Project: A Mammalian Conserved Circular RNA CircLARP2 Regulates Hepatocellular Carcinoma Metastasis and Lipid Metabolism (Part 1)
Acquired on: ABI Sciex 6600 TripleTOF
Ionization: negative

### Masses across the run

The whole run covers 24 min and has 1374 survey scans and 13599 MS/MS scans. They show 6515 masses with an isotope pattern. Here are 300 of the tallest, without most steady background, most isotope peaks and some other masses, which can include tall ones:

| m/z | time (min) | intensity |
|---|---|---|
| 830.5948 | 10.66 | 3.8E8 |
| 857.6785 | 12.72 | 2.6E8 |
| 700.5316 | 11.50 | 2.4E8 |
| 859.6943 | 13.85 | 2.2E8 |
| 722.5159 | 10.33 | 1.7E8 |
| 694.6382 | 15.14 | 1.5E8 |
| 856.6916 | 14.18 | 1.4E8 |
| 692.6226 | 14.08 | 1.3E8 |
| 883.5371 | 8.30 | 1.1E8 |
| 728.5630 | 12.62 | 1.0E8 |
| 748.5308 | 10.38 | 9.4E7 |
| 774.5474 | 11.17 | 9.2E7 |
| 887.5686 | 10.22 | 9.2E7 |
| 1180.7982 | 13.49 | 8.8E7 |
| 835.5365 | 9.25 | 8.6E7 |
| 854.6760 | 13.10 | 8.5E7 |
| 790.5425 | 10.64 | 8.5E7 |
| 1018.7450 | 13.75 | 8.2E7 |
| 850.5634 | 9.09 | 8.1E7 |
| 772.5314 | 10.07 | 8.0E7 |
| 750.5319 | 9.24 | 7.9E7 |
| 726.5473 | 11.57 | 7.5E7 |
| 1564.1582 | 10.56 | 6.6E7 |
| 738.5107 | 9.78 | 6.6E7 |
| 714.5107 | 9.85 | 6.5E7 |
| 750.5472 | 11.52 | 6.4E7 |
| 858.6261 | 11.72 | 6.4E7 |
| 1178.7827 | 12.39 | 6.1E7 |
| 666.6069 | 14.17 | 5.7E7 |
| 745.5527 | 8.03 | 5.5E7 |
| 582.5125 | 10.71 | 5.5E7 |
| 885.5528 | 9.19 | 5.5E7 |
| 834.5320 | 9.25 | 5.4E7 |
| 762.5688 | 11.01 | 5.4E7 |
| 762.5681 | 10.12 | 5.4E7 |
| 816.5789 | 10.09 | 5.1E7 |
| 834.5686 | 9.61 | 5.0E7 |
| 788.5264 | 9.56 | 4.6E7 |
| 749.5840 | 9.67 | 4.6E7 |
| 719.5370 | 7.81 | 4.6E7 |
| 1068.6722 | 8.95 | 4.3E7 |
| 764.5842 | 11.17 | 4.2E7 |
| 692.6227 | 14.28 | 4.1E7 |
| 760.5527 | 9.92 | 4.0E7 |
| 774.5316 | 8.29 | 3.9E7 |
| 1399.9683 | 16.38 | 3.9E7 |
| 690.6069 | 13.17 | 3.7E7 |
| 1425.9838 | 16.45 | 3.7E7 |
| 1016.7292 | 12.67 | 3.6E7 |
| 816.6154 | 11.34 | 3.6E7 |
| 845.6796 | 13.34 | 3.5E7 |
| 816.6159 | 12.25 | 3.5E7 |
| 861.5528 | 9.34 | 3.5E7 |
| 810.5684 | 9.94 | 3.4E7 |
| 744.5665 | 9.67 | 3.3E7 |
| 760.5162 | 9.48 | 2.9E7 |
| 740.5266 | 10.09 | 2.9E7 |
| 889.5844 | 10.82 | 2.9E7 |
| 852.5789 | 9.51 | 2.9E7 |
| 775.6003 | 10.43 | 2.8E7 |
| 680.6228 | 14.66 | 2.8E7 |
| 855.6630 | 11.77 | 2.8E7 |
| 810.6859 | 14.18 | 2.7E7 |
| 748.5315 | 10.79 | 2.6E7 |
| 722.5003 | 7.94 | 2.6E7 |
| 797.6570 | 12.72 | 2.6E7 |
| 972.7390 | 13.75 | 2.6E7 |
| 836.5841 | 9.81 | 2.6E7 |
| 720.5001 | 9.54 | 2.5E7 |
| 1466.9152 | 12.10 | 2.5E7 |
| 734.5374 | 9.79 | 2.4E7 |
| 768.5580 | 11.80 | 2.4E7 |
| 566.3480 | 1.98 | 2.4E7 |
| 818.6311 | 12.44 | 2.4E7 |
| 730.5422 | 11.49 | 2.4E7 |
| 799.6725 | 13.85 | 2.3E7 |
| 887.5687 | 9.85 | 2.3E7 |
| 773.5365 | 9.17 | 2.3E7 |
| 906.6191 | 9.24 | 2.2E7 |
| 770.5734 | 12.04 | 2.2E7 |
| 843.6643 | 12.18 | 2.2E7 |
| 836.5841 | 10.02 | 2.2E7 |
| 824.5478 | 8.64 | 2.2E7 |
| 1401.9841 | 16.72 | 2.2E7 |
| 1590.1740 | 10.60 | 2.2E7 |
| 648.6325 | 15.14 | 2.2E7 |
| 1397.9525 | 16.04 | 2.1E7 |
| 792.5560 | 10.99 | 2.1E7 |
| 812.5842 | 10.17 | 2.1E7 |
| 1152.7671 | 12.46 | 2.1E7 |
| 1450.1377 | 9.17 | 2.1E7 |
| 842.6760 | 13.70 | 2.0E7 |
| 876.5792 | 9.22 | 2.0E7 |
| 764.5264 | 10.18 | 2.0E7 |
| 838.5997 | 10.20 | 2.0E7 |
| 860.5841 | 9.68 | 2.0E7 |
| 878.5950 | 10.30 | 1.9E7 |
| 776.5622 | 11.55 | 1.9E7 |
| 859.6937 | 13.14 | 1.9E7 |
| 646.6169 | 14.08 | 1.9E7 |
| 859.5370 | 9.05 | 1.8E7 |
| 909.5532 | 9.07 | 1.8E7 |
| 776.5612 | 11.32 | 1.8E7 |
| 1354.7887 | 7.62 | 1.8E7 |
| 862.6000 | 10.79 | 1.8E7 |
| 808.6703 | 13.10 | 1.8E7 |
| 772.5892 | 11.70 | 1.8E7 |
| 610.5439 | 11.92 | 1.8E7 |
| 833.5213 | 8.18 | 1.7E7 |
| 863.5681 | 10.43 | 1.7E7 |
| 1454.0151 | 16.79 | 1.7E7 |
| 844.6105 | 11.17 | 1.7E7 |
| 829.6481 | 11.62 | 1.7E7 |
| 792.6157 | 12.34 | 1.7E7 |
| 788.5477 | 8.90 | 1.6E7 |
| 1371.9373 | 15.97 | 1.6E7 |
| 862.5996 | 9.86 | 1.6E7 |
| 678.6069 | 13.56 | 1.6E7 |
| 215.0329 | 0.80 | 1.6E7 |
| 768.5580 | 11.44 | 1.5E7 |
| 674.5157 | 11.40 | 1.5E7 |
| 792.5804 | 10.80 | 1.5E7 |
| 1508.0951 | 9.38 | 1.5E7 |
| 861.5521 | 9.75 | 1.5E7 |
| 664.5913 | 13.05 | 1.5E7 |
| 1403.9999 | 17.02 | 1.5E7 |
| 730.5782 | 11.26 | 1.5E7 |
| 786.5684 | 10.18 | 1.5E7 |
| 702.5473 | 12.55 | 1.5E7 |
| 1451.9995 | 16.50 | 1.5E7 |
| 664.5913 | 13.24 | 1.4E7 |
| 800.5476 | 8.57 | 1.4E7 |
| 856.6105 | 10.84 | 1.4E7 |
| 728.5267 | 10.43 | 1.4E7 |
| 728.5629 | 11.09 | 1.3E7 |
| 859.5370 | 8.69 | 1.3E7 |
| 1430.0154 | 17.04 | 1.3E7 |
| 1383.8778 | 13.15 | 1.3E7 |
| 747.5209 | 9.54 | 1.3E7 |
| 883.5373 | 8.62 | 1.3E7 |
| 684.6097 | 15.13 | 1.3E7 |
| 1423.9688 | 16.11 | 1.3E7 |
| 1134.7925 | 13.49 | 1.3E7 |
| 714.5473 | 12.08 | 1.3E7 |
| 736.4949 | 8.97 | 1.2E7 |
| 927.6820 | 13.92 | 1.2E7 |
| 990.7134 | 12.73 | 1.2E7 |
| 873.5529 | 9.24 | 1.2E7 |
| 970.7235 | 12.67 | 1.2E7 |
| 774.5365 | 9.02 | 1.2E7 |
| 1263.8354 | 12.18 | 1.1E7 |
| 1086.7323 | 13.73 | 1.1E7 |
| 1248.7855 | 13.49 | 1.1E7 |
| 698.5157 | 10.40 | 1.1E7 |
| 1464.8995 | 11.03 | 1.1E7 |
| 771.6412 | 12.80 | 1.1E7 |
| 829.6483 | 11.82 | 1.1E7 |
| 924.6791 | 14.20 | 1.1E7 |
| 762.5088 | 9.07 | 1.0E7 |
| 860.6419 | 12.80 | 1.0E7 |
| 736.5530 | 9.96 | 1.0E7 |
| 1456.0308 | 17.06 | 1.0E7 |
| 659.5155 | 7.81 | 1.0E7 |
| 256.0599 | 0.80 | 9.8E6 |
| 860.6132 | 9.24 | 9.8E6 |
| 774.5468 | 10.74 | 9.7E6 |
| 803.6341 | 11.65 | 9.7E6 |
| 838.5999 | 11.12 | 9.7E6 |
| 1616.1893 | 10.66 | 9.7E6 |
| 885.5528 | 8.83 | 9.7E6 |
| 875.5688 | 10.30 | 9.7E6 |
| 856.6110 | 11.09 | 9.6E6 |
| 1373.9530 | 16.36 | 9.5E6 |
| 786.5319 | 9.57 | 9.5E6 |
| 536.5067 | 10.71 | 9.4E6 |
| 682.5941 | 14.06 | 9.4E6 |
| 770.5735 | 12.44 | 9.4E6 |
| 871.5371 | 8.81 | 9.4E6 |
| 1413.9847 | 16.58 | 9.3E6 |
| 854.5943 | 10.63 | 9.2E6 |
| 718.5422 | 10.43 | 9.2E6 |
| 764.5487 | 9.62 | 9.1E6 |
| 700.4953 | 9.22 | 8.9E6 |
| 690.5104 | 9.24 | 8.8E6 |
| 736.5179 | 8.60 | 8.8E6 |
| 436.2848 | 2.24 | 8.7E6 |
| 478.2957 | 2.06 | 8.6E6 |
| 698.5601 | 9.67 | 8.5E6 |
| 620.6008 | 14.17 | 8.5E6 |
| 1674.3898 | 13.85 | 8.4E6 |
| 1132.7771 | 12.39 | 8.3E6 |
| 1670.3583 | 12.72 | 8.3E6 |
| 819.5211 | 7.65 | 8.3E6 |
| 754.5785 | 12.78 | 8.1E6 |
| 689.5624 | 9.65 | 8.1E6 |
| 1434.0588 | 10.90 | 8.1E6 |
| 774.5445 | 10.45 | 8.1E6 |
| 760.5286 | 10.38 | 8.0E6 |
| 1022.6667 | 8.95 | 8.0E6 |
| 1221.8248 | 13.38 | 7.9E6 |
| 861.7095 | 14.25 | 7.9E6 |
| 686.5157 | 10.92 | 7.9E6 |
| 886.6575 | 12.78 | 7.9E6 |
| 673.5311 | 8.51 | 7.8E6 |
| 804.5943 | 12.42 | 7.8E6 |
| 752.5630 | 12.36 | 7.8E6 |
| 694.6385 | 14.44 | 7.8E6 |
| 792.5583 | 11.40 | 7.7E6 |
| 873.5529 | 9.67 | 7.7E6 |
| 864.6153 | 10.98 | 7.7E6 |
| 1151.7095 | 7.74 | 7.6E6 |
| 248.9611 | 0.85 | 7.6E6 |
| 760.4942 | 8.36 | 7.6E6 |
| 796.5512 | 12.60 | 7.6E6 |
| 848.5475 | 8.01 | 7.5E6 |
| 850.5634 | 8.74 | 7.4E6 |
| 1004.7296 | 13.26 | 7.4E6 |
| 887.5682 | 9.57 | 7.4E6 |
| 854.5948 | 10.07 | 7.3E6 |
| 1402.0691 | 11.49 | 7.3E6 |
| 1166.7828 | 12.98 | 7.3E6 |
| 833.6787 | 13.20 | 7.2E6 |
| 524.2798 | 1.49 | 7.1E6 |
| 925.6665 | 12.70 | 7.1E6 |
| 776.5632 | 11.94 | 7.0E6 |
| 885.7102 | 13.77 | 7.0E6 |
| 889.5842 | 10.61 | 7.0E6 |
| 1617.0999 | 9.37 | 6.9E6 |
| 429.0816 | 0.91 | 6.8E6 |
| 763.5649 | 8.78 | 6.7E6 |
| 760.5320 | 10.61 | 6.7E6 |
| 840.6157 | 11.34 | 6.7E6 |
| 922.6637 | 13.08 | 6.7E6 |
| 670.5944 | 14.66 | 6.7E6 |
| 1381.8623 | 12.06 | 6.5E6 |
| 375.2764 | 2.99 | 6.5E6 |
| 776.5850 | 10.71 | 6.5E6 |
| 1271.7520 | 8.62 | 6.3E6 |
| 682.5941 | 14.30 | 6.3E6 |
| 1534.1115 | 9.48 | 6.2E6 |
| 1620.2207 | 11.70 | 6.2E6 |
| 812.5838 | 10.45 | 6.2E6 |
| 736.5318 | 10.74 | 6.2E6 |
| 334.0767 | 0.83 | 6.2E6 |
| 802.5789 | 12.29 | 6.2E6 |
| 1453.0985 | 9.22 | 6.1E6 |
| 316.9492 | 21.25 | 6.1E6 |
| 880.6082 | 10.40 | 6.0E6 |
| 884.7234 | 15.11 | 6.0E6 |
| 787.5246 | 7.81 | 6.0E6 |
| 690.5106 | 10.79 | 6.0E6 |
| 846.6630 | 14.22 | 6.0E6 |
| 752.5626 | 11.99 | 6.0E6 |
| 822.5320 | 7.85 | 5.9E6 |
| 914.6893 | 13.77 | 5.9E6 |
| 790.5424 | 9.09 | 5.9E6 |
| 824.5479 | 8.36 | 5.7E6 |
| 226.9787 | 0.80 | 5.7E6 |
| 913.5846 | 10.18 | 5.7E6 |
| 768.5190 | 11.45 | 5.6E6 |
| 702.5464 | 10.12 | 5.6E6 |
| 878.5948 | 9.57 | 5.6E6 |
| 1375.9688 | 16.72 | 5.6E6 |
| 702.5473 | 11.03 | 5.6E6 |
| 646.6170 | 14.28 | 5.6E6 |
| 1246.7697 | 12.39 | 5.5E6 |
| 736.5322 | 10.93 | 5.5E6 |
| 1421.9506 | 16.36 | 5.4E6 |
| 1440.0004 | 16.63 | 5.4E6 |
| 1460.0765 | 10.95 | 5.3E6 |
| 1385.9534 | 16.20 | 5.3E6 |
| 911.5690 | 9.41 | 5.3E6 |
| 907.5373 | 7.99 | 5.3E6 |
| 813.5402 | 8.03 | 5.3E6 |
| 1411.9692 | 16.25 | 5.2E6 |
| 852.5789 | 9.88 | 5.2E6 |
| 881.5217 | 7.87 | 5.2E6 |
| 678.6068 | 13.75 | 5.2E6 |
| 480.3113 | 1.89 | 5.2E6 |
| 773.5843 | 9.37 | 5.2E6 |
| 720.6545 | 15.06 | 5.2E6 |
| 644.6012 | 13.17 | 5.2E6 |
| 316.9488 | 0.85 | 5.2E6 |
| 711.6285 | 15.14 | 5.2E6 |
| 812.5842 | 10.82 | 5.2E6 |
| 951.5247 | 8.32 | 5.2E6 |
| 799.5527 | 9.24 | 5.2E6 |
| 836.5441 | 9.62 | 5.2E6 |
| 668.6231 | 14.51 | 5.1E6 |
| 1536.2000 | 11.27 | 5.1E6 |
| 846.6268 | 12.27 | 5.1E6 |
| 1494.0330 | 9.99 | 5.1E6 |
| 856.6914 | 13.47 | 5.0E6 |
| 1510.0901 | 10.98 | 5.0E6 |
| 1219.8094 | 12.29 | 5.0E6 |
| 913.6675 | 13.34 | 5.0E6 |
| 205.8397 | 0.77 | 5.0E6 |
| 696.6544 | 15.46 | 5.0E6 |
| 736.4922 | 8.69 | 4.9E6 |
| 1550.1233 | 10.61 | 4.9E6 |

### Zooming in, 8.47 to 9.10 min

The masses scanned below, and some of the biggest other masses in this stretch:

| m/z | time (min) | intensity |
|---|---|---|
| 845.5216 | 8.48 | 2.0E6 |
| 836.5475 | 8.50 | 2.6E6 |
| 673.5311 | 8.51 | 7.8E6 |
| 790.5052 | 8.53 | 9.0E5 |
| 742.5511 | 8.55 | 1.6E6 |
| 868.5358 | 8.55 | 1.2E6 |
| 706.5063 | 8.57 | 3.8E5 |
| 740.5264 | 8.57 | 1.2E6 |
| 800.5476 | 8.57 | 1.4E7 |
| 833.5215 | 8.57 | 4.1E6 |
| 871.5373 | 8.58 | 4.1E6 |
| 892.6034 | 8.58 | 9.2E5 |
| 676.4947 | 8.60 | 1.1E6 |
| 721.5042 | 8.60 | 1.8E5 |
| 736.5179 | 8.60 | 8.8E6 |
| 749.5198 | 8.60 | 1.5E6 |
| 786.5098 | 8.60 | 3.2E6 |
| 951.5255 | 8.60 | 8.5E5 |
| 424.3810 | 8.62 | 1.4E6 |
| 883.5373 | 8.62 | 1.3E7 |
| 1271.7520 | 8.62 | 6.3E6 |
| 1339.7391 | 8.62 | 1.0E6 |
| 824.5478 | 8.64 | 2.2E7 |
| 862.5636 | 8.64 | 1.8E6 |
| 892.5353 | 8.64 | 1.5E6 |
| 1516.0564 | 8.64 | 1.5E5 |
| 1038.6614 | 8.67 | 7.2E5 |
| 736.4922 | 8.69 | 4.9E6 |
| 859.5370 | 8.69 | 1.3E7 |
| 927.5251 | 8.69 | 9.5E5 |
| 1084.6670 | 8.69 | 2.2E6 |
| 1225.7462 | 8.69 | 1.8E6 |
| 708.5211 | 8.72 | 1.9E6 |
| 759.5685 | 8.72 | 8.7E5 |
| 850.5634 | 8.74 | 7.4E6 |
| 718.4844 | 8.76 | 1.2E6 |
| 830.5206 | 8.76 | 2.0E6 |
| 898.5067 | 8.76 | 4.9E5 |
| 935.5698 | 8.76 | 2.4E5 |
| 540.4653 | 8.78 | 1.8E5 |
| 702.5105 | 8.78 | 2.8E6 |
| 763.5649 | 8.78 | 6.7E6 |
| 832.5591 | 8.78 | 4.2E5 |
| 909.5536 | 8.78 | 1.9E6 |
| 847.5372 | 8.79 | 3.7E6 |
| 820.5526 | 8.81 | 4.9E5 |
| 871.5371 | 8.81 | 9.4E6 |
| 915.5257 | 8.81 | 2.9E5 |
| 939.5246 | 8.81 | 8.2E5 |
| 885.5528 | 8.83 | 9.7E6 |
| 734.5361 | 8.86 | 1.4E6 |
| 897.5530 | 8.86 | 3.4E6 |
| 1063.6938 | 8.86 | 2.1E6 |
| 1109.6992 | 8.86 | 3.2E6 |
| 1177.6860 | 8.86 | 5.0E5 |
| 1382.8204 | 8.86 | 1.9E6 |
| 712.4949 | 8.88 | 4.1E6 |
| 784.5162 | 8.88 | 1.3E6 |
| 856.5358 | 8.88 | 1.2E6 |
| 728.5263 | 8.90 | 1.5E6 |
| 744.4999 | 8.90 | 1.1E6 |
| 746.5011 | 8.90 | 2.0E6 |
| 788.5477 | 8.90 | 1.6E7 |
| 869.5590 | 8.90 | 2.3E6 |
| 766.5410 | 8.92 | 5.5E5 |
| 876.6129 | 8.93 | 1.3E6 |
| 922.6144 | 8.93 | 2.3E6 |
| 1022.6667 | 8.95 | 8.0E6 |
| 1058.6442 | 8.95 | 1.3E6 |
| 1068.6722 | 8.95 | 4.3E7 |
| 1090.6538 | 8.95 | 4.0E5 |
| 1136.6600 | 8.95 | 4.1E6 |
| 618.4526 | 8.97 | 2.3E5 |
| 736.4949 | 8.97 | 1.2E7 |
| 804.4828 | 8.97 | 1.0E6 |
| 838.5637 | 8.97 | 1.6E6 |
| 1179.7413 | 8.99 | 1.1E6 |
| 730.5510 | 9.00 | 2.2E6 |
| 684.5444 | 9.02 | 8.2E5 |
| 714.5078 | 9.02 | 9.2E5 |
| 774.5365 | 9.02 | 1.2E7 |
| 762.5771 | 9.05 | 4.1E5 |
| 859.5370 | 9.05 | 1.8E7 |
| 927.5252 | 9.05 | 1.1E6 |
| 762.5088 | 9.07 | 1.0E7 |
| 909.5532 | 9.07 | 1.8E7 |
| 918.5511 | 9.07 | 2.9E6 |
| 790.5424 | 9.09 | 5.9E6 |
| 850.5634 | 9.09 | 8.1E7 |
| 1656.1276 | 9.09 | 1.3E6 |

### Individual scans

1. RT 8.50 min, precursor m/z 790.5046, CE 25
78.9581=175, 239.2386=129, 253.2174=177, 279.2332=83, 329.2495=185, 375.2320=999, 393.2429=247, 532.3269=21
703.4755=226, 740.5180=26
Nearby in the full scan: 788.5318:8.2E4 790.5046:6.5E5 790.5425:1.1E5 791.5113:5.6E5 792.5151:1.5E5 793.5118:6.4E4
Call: A weak lead: PS O-38:7, C44H74NO9P, [M-H]-. Confidence 0.61.

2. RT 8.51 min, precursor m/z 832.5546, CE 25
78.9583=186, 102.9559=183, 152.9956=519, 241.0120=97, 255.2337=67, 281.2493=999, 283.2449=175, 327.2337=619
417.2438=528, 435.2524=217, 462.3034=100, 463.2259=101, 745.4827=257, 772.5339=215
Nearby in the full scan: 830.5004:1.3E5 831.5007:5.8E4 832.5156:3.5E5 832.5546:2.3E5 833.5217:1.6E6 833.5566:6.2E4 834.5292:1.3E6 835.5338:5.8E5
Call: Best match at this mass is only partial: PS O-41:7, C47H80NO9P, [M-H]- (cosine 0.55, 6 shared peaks). No formula scored well. The spectrum may be mixed.

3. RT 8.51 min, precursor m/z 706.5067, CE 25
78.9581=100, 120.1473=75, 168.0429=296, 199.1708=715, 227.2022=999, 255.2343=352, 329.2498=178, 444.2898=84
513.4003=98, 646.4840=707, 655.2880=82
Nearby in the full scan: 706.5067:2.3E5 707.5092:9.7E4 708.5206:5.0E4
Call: Ion C37H73NO9P-, likely [M+CH3COO]- of C35H70NO7P; structure open. This scan alone may not settle the call. Confidence 0.71.

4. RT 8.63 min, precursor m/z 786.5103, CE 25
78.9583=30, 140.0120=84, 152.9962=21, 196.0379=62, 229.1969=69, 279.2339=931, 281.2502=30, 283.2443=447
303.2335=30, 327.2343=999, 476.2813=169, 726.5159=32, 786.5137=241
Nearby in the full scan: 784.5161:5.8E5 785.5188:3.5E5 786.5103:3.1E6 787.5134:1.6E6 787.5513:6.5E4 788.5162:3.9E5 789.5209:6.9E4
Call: Fragments are those of a phosphatidylethanolamine. Mass fits PE 18:2_22:6, C45H74NO8P, as [M-H]-.

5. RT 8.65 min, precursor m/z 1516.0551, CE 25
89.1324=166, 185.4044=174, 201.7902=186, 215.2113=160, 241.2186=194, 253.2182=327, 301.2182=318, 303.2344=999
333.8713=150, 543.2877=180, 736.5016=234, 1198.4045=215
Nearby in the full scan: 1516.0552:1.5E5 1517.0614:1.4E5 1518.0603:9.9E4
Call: A weak lead: CL 72:4, C81H150O17P2, [M+CH3COO]-. Confidence 0.59.

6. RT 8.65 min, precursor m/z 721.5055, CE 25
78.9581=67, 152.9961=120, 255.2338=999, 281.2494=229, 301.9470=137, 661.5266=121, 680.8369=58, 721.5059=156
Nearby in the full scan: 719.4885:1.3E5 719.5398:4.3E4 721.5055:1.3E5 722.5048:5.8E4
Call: phosphatidylglycerol (or its isomer BMP); PG 16:0_16:0; C38H75O10P; [M-H]-.

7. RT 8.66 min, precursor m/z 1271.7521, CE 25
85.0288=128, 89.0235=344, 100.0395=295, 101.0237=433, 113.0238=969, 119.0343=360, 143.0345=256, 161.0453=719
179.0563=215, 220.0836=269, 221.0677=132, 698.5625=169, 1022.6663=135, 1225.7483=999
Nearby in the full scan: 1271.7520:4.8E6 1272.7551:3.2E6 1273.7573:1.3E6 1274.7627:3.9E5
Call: The ion is C61H111N2O25-. Confidence 0.97. Class: Sphingolipids.

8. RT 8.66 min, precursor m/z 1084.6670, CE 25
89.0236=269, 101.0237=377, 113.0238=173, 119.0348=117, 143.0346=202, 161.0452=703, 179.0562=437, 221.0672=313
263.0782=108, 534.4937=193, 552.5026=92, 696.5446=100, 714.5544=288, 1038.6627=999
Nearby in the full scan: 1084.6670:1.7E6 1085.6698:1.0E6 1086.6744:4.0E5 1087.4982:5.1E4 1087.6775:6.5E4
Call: The ion is C53H98NO21-. Confidence 0.90. Class: Sphingolipids.

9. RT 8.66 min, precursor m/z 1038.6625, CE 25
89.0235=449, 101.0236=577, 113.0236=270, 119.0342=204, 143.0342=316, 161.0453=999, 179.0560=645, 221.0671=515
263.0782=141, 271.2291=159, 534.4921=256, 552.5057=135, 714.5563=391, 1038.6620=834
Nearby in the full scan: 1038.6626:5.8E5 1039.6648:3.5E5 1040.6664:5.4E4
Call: Comes out with scan 8, which has this ion among its fragments, so it may be a piece formed before the scan. Going by this scan only: Tentatively Gb3Cer t18:0/16:1, CCCCCCCCCC=CCCCCC(=O)NC(COC1OC(CO)C(OC2OC(CO)C(OC3OC(CO)C(O)C(O)C3O)C(O)C2O)C(O)C1O)C(O)C(O)CCCCCCCCCCCCCC or a related isomer (C52H97NO19, [M-H]-). Confidence 0.51.
Chance of each structure for C52H97NO19 [M-H]-: Gb3Cer t18:0/16:1, CCCCCCCCCC=CCCCCC(=O)NC(COC1OC(CO)C(OC2OC(CO)C(OC3OC(CO)C(O)C(O)C3O)C(O)C2O)C(O)C1O)C(O)C(O)CCCCCCCCCCCCCC, p=0.06; iGb3Cer t18:0/16:1, CCCCCCCCCC=CCCCCC(=O)NC(COC1OC(CO)C(OC2OC(CO)C(O)C(OC3OC(CO)C(O)C(O)C3O)C2O)C(O)C1O)C(O)C(O)CCCCCCCCCCCCCC, p=0.03; CCCCCCCCCCCCCC=CC(O)C(COC1OC(CO)C(OC2OC(CO)C(OC3OC(CO)C(O)C(O)C3O)C(O)C2O)C(O)C1O)NC(=O)C(O)CCCCCCCCCCCCCC (in silico), p=0.03; something else, p=0.88

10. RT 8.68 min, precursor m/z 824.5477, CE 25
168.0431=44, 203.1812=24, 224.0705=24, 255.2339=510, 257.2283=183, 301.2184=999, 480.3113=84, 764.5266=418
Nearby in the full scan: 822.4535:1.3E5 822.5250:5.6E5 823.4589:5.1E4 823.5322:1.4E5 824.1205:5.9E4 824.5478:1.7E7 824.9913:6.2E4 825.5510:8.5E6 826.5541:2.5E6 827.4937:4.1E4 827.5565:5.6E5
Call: Level 3: PC 16:0_20:5 | C44H78NO8P | [M+HCOO]-.

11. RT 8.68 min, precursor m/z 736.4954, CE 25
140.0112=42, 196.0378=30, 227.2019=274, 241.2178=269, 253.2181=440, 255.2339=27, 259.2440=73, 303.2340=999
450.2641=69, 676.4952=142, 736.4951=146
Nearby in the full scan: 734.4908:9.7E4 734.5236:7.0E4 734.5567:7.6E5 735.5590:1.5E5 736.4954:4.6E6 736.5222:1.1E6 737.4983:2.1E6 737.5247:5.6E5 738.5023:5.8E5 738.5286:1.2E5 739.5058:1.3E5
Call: PE 16:1_20:4, C41H72NO8P, [M-H]-; phosphatidylethanolamine by its class-specific fragments. Double-bond positions are not determined.

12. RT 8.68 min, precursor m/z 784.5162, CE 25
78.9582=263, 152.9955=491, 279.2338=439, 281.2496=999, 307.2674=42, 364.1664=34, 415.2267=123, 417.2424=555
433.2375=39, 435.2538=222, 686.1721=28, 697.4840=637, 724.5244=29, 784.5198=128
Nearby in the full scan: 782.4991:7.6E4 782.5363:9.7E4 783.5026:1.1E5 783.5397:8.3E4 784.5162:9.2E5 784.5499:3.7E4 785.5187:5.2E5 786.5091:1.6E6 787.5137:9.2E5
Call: Lipid: PS 18:1_18:2 (C42H76NO10P, [M-H]-). Chain lengths come from the fragments; sn-positions and double-bond positions are open.

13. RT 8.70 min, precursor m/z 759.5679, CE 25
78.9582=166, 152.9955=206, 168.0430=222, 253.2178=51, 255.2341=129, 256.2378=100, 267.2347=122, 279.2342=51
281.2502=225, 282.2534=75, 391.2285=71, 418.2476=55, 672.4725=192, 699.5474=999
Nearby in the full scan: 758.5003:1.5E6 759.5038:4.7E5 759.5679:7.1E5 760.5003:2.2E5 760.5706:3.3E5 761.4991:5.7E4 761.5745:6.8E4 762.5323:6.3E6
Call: [M+HCOO]- of SM 35:2;O2, C40H79N2O6P (rule-based lipid annotation). Sum composition; the individual chains are not resolved.

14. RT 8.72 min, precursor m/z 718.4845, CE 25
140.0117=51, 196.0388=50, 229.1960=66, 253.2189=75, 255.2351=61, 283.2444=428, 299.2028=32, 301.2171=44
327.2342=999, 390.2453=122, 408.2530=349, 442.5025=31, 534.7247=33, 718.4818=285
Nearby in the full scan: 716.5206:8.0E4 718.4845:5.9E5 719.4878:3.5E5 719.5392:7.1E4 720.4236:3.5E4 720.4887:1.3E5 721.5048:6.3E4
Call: Lipid PE O-36:7 (C41H70NO7P, [M-H]-); chains and positions are not fixed. Confidence 0.97.

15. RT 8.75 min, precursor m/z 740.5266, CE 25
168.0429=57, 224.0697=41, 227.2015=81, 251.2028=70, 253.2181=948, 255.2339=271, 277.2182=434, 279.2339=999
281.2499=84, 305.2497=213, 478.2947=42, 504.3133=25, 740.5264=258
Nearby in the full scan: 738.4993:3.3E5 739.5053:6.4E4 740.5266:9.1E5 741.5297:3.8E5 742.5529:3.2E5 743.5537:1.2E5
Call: Ion C41H75NO8P-, likely [M-H]- of C41H76NO8P; structure open. Confidence 1.00. Class: Glycerophospholipids.
Chance of each structure for C41H76NO8P [M-H]-: CCCCCC=CCC=CCCCCCCCC(=O)OCC(COP(=O)(O)OCCN(C)C)OC(=O)CCCCCCCC=CCCCCCC, p=0.13; CCCCCC=CCC=CCCCCCCCC(=O)OC(COC(=O)CCCCCCCC=CCCCCCC)COP(=O)(O)OCCN(C)C, p=0.05; something else, p=0.82

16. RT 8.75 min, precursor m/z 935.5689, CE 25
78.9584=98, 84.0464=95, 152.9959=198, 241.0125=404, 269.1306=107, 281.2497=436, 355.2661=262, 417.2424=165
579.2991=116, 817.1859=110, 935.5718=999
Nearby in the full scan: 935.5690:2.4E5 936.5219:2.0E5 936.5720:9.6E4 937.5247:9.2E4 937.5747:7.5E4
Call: Fragments are those of a phosphatidylinositol. Mass fits PI 18:1_24:6, C51H85O13P, as [M-H]-. Chain lengths come from the fragments; sn-positions and double-bond positions are open.

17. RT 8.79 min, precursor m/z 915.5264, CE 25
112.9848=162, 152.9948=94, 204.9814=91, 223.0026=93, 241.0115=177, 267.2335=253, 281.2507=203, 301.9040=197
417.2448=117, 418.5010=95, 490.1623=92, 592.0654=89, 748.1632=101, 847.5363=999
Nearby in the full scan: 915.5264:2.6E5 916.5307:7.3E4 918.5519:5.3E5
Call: A weak lead: PI 35:2, C44H81O13P, [M-H+HCOONa]-. This ion alone may not settle the call. Confidence 0.68.

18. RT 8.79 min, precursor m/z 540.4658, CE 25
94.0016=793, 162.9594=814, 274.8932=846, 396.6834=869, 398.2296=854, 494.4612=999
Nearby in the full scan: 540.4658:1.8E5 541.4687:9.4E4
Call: Tentative composition C32H62NO5-. Much of the strong signal is not assigned to this ion.

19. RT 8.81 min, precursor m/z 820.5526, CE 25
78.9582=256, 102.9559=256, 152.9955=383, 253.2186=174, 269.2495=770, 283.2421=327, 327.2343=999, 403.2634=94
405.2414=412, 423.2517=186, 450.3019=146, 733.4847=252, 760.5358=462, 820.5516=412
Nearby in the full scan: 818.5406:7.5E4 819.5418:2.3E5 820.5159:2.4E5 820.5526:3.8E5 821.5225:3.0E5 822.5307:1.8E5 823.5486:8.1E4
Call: Tentative composition C46H79NO9P-.

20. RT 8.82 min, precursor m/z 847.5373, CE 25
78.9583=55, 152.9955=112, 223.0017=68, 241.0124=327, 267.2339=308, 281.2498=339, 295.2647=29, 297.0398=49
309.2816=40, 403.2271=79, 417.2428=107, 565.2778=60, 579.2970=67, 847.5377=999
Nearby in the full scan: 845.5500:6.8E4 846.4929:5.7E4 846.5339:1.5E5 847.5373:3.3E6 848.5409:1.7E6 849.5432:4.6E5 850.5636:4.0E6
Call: Appears at about the same time as scan 17, and the two masses fit one molecule, C44H81O13P, as [M-H+HCOONa]- there and [M-H]- here. Level 3: PI 17:1_18:1 | C44H81O13P | [M-H]-.

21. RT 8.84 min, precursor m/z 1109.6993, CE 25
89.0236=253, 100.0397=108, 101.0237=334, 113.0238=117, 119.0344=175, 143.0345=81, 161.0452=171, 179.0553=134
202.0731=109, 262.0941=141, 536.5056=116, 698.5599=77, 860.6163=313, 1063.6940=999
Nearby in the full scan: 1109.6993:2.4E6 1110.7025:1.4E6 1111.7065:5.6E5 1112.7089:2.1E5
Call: Tentative composition C55H101N2O20-. Confidence 0.89. Class: Sphingolipids. This ion alone may not settle the call.

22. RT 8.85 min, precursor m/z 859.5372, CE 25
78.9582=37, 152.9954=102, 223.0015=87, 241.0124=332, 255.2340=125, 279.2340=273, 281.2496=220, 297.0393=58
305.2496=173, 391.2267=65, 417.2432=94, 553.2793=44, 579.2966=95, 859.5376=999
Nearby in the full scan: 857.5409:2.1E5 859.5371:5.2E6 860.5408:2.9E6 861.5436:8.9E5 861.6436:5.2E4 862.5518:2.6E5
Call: PI 36:3, C45H81O13P, [M-H]-; phosphatidylinositol by its class-specific fragments.

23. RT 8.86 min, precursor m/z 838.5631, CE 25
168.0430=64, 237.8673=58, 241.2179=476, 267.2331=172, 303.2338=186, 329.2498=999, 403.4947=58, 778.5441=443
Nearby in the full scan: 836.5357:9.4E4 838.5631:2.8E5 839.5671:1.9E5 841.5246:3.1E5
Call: Lipid: PC 37:5 (C45H80NO8P, [M+HCOO]-).

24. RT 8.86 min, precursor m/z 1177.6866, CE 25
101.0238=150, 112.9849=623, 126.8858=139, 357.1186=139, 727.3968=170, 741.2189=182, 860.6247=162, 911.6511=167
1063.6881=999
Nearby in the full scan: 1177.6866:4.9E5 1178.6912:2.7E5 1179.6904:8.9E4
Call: Comes out with scan 21, and together they fit one molecule, C54H100N2O18, as [M+HCOO]- there and [M+HCOO+HCOONa]- here. Without that clue: The ion is C56H100F3N2O20-. Confidence 0.91. Class: Sphingolipids. This ion alone may not settle the call.

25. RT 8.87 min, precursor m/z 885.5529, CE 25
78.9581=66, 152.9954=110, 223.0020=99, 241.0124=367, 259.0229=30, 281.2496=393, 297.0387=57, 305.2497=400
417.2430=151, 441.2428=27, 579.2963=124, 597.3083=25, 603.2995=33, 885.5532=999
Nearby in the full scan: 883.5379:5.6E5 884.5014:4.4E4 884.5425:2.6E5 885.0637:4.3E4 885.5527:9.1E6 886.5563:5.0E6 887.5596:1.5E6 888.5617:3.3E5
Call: The fragments point to phosphatidylinositol: PI 18:1_20:3, C47H83O13P, [M-H]-.

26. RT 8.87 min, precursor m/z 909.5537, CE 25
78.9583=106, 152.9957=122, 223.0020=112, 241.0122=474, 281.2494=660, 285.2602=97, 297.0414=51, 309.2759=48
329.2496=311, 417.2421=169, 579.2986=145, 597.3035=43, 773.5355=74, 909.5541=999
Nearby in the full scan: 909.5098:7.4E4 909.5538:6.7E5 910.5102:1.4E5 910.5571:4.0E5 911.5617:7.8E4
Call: PI 18:1_22:5, C49H83O13P, [M-H]-; phosphatidylinositol by its class-specific fragments.

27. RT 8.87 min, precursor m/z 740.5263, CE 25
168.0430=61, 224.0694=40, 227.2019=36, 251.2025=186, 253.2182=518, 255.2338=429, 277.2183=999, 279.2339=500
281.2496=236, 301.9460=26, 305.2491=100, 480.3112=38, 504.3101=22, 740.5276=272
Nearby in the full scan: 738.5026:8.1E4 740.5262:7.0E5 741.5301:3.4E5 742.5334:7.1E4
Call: The ion is C41H75NO8P-. Confidence 1.00. Class: Glycerophospholipids.

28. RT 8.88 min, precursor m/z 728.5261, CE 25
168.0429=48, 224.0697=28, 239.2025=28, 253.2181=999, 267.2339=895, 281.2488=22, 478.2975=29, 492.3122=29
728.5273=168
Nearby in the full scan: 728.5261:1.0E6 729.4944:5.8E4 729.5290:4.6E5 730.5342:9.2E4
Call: The ion is C40H75NO8P-. Confidence 1.00. Class: Glycerophospholipids.

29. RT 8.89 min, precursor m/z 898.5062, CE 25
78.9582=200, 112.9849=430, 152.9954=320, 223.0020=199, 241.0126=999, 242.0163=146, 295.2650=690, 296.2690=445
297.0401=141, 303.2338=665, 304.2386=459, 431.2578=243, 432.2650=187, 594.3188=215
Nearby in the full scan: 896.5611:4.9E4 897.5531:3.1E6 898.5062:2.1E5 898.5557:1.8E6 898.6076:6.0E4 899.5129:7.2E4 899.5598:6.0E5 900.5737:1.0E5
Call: A weak lead: PS 36:3, C42H76NO10P, [M+CF3COO]-. This ion alone may not settle the call. Confidence 0.50. The spectrum may be mixed.

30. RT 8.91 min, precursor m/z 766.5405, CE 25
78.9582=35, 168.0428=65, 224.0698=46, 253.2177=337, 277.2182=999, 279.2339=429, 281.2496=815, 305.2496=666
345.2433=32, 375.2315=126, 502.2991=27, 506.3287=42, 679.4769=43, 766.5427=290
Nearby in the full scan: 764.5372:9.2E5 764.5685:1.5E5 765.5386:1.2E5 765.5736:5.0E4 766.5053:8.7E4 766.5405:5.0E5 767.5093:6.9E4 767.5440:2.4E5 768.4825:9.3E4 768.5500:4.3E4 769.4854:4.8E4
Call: The ion is C43H77NO8P-. Confidence 0.97. Class: Glycerophospholipids.

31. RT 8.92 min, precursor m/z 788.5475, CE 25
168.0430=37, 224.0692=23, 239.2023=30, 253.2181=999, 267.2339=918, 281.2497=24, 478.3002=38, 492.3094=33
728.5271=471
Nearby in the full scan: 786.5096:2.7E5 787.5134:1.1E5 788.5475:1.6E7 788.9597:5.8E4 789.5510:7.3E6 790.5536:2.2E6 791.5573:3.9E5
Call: [M+HCOO]- of PC 16:1_17:1, C41H78NO8P (rule-based lipid annotation).

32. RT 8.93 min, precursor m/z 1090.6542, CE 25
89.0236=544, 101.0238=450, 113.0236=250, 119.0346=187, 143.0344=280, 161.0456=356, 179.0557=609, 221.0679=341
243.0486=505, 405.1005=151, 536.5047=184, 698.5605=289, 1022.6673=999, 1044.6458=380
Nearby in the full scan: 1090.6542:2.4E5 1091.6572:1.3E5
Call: The ion is C53H97NNaO20-. This ion alone may not settle the call. Confidence 0.94.

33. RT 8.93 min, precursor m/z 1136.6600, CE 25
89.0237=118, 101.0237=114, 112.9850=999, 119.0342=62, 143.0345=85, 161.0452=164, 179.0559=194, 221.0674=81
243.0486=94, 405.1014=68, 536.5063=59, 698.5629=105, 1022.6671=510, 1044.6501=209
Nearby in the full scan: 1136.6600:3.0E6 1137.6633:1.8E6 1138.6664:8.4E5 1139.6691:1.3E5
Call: The ion is C54H97F3NO20-. This ion alone may not settle the call. Confidence 0.96.

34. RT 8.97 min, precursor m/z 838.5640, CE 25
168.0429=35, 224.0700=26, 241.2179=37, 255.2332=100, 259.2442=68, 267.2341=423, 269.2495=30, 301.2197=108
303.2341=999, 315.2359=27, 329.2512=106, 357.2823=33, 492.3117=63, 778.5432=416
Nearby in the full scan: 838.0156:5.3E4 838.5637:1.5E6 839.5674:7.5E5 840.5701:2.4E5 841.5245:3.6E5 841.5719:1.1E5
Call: PC 17:1_20:4, C45H80NO8P, [M+HCOO]-; phosphatidylcholine by its class-specific fragments.

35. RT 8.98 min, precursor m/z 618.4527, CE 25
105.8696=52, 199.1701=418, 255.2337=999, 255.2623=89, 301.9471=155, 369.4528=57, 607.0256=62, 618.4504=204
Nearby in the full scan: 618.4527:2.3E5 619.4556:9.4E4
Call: A weak lead: PE O-28:1, C33H66NO7P, [M-H]-. Confidence 0.59.

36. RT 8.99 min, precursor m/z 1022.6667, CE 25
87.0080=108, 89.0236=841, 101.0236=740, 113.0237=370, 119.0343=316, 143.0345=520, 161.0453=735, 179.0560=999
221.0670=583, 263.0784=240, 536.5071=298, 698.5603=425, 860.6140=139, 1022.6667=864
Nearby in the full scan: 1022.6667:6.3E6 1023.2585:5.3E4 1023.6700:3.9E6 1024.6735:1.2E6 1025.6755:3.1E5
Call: Tentatively iGb3Cer d18:1/16:0, CCCCCCCCCCCCCC=CC(O)C(COC1OC(CO)C(OC2OC(CO)C(O)C(OC3OC(CO)C(O)C(O)C3O)C2O)C(O)C1O)NC(=O)CCCCCCCCCCCCCCC or a related isomer (C52H97NO18, [M-H]-). Confidence 0.53. Class: Sphingolipids.

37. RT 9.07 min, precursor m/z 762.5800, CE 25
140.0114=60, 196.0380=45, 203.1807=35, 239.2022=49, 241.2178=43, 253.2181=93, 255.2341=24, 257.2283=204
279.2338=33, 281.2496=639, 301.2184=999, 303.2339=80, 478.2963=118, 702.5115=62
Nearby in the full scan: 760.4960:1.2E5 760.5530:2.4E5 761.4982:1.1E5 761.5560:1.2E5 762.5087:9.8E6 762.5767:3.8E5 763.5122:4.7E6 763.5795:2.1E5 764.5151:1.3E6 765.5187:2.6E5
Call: Tentative composition C41H80NO11-. Confidence 0.81. The spectrum may be mixed.

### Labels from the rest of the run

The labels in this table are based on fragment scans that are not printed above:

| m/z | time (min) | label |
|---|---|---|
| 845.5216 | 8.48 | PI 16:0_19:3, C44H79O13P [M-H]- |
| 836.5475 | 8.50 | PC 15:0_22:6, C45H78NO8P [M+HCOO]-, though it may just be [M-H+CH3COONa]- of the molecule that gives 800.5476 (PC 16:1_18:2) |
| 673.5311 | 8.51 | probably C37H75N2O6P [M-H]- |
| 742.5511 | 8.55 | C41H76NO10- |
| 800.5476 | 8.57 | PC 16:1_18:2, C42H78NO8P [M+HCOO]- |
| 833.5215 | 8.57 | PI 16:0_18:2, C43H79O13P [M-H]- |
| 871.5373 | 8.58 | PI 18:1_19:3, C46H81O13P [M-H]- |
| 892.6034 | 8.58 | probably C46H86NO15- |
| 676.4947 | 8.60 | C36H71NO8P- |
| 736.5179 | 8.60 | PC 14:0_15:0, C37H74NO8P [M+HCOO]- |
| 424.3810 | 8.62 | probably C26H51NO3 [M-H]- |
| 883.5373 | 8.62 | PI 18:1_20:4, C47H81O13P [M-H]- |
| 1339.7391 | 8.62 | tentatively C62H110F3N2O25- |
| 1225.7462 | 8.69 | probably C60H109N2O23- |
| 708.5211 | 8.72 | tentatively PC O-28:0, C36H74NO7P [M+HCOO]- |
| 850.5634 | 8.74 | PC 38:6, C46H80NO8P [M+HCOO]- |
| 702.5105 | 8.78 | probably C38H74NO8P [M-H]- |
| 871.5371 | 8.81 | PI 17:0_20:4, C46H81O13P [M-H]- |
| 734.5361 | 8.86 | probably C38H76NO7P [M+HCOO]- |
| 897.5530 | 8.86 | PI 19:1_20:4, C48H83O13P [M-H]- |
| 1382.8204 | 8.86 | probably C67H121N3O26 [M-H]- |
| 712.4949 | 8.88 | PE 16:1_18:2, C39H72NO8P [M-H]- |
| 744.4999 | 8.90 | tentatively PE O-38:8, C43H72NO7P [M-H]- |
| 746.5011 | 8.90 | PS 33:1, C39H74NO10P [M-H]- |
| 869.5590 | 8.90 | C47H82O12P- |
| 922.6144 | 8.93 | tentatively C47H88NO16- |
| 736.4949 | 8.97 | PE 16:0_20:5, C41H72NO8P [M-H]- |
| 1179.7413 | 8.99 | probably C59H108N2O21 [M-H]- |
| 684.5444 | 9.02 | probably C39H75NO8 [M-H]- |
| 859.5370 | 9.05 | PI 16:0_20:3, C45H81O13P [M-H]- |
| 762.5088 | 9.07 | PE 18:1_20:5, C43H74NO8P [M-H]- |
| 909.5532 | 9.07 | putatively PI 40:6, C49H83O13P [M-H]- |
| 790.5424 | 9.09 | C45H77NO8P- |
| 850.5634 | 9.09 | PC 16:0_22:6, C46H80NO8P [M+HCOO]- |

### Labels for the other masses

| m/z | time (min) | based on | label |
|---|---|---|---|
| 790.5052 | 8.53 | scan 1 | tentatively PS O-38:7, C44H74NO9P [M-H]- |
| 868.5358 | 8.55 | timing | probably [M+HCOO+HCOONa]- of the molecule that gives 800.5476 (PC 16:1_18:2) |
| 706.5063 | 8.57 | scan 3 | probably C35H70NO7P [M+CH3COO]- |
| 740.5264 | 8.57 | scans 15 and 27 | probably C41H76NO8P [M-H]- |
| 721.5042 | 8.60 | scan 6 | PG 16:0_16:0 or its isomer BMP, C38H75O10P [M-H]- |
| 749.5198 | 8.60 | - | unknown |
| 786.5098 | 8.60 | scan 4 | PE 18:2_22:6, C45H74NO8P [M-H]- |
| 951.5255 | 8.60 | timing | probably [M-H+HCOONa]- of the molecule that gives 883.5373 (PI 18:1_20:4) |
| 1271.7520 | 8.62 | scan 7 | C61H111N2O25- |
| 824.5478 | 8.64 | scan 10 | PC 16:0_20:5, C44H78NO8P [M+HCOO]- |
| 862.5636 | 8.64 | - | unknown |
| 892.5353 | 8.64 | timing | probably [M+HCOO+HCOONa]- of the molecule that gives 824.5478 (PC 16:0_20:5) |
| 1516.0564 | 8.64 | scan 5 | tentatively CL 72:4, C81H150O17P2 [M+CH3COO]- |
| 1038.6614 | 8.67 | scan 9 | tentatively Gb3Cer t18:0/16:1 or an isomer, C52H97NO19 [M-H]- |
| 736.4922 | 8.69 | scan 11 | PE 16:1_20:4, C41H72NO8P [M-H]- |
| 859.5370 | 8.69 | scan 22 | PI 36:3, C45H81O13P [M-H]- |
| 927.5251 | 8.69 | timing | probably [M-H+HCOONa]- of the molecule that gives 859.5370 (PI 36:3) |
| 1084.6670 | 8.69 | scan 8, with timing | probably [M+HCOO]- of the molecule that gives 1038.6614 (tentatively Gb3Cer t18:0/16:1 or an isomer) |
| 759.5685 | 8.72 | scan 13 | SM 35:2;O2, C40H79N2O6P [M+HCOO]- |
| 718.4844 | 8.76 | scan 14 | PE O-36:7, C41H70NO7P [M-H]- |
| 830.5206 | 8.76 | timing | probably [M+HCOO]- of the molecule that gives 898.5067 (tentatively PS 36:3) |
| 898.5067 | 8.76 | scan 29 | tentatively PS 36:3, C42H76NO10P [M+CF3COO]- (the spectrum may be mixed) |
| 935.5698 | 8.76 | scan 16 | PI 18:1_24:6, C51H85O13P [M-H]- |
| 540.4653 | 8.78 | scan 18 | tentatively C32H62NO5- (the spectrum may be mixed) |
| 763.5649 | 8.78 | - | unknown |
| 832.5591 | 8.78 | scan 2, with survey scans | probably an isotope peak of 831.5538 |
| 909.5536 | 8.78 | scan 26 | PI 18:1_22:5, C49H83O13P [M-H]- |
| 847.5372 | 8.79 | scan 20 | PI 17:1_18:1, C44H81O13P [M-H]- |
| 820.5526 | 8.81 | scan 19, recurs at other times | tentatively C46H79NO9P- (perhaps background, or a peak's tail) |
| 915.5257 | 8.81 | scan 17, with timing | probably [M-H+HCOONa]- of the molecule that gives 847.5372 (PI 17:1_18:1) |
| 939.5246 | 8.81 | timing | probably [M-H+HCOONa]- of the molecule that gives 871.5371 (PI 17:0_20:4) |
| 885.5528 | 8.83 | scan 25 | PI 18:1_20:3, C47H83O13P [M-H]- |
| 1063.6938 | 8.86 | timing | probably [M-H]- of the molecule that gives 1109.6992 (tentatively C54H100N2O18) |
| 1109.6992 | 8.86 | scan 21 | tentatively C55H101N2O20-, which with 1063.6938 fits [M+HCOO]- of C54H100N2O18 |
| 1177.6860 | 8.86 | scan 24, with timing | probably C56H100F3N2O20-, though it may just be [M+HCOO+HCOONa]- of the molecule that gives 1109.6992 (tentatively C54H100N2O18) |
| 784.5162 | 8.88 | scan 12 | PS 18:1_18:2, C42H76NO10P [M-H]- |
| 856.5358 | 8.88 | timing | probably [M+HCOO+HCOONa]- of the molecule that gives 788.5477 (PC 16:1_17:1) |
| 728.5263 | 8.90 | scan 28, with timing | C40H75NO8P-, probably an in-source fragment of the molecule that gives 788.5477 (PC 16:1_17:1) |
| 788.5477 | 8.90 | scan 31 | PC 16:1_17:1, C41H78NO8P [M+HCOO]- |
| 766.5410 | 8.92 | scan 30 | C43H77NO8P- |
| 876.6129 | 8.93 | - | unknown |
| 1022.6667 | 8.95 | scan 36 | tentatively iGb3Cer d18:1/16:0 or an isomer, C52H97NO18 [M-H]- |
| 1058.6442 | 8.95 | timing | probably [M+Cl]- of the molecule that gives 1022.6667 (tentatively iGb3Cer d18:1/16:0 or an isomer) |
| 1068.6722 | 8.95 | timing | probably [M+HCOO]- of the molecule that gives 1022.6667 (tentatively iGb3Cer d18:1/16:0 or an isomer) |
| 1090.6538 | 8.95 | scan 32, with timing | probably [M-H+HCOONa]- of the molecule that gives 1022.6667 (tentatively iGb3Cer d18:1/16:0 or an isomer) |
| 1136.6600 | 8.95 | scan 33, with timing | probably [M+CF3COO]- of the molecule that gives 1022.6667 (tentatively iGb3Cer d18:1/16:0 or an isomer) |
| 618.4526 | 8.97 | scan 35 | tentatively PE O-28:1, C33H66NO7P [M-H]- |
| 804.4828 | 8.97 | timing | probably [M-H+HCOONa]- of the molecule that gives 736.4949 (PE 16:0_20:5) |
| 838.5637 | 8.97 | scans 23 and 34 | PC 37:5, C45H80NO8P [M+HCOO]- |
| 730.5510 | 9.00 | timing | probably [M+HCOO]- of the molecule that gives 684.5444 (C39H75NO8) |
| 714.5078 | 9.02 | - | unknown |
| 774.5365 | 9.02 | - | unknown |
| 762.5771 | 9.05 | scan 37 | tentatively C41H80NO11- (the spectrum may be mixed) |
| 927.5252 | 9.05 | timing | probably [M-H+HCOONa]- of the molecule that gives 859.5370 (PI 16:0_20:3) |
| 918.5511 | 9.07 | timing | probably [M+HCOO+HCOONa]- of the molecule that gives 850.5634 (PC 16:0_22:6) |
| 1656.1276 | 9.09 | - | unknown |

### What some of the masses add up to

- At 8.57 min, 2 masses probably come from one molecule, PC 16:1_18:2 (C42H78NO8P): 800.5476 [M+HCOO]- and 868.5358 [M+HCOO+HCOONa]-.
- At 8.62 min, 2 masses probably come from one molecule, PI 18:1_20:4 (C47H81O13P): 883.5373 [M-H]- and 951.5255 [M-H+HCOONa]-.
- At 8.64 min, 2 masses probably come from one molecule, PC 16:0_20:5 (C44H78NO8P): 824.5478 [M+HCOO]- and 892.5353 [M+HCOO+HCOONa]-.
- At 8.67 min, 2 masses probably come from one molecule, tentatively Gb3Cer t18:0/16:1 or an isomer (C52H97NO19): 1038.6614 [M-H]- and 1084.6670 [M+HCOO]-.
- At 8.69 min, 2 masses probably come from one molecule, PI 36:3 (C45H81O13P): 859.5370 [M-H]- and 927.5251 [M-H+HCOONa]-.
- At 8.76 min, 2 masses probably come from one molecule, tentatively PS 36:3 (C42H76NO10P): 898.5067 [M+CF3COO]- and 830.5206 [M+HCOO]-.
- At 8.79 min, 2 masses probably come from one molecule, PI 17:1_18:1 (C44H81O13P): 847.5372 [M-H]- and 915.5257 [M-H+HCOONa]-.
- At 8.81 min, 2 masses probably come from one molecule, PI 17:0_20:4 (C46H81O13P): 871.5371 [M-H]- and 939.5246 [M-H+HCOONa]-.
- At 8.86 min, 2 masses probably come from one molecule, C54H100N2O18: 1109.6992 [M+HCOO]- and 1063.6938 [M-H]-.
- At 8.90 min, 3 masses probably come from one molecule, PC 16:1_17:1 (C41H78NO8P): 788.5477 [M+HCOO]-, 856.5358 [M+HCOO+HCOONa]- and 728.5263 fragment.
- At 8.95 min, 5 masses probably come from one molecule, tentatively iGb3Cer d18:1/16:0 or an isomer (C52H97NO18): 1022.6667 [M-H]-, 1068.6722 [M+HCOO]-, 1058.6442 [M+Cl]-, 1090.6538 [M-H+HCOONa]- and 1136.6600 [M+CF3COO]-.
- At 8.97 min, 2 masses probably come from one molecule, PE 16:0_20:5 (C41H72NO8P): 736.4949 [M-H]- and 804.4828 [M-H+HCOONa]-.
- At 9.02 min, 2 masses probably come from one molecule, C39H75NO8: 684.5444 [M-H]- and 730.5510 [M+HCOO]-.
- At 9.05 min, 2 masses probably come from one molecule, PI 16:0_20:3 (C45H81O13P): 859.5370 [M-H]- and 927.5252 [M-H+HCOONa]-.
- At 9.09 min, 2 masses probably come from one molecule, PC 16:0_22:6 (C46H80NO8P): 850.5634 [M+HCOO]- and 918.5511 [M+HCOO+HCOONa]-.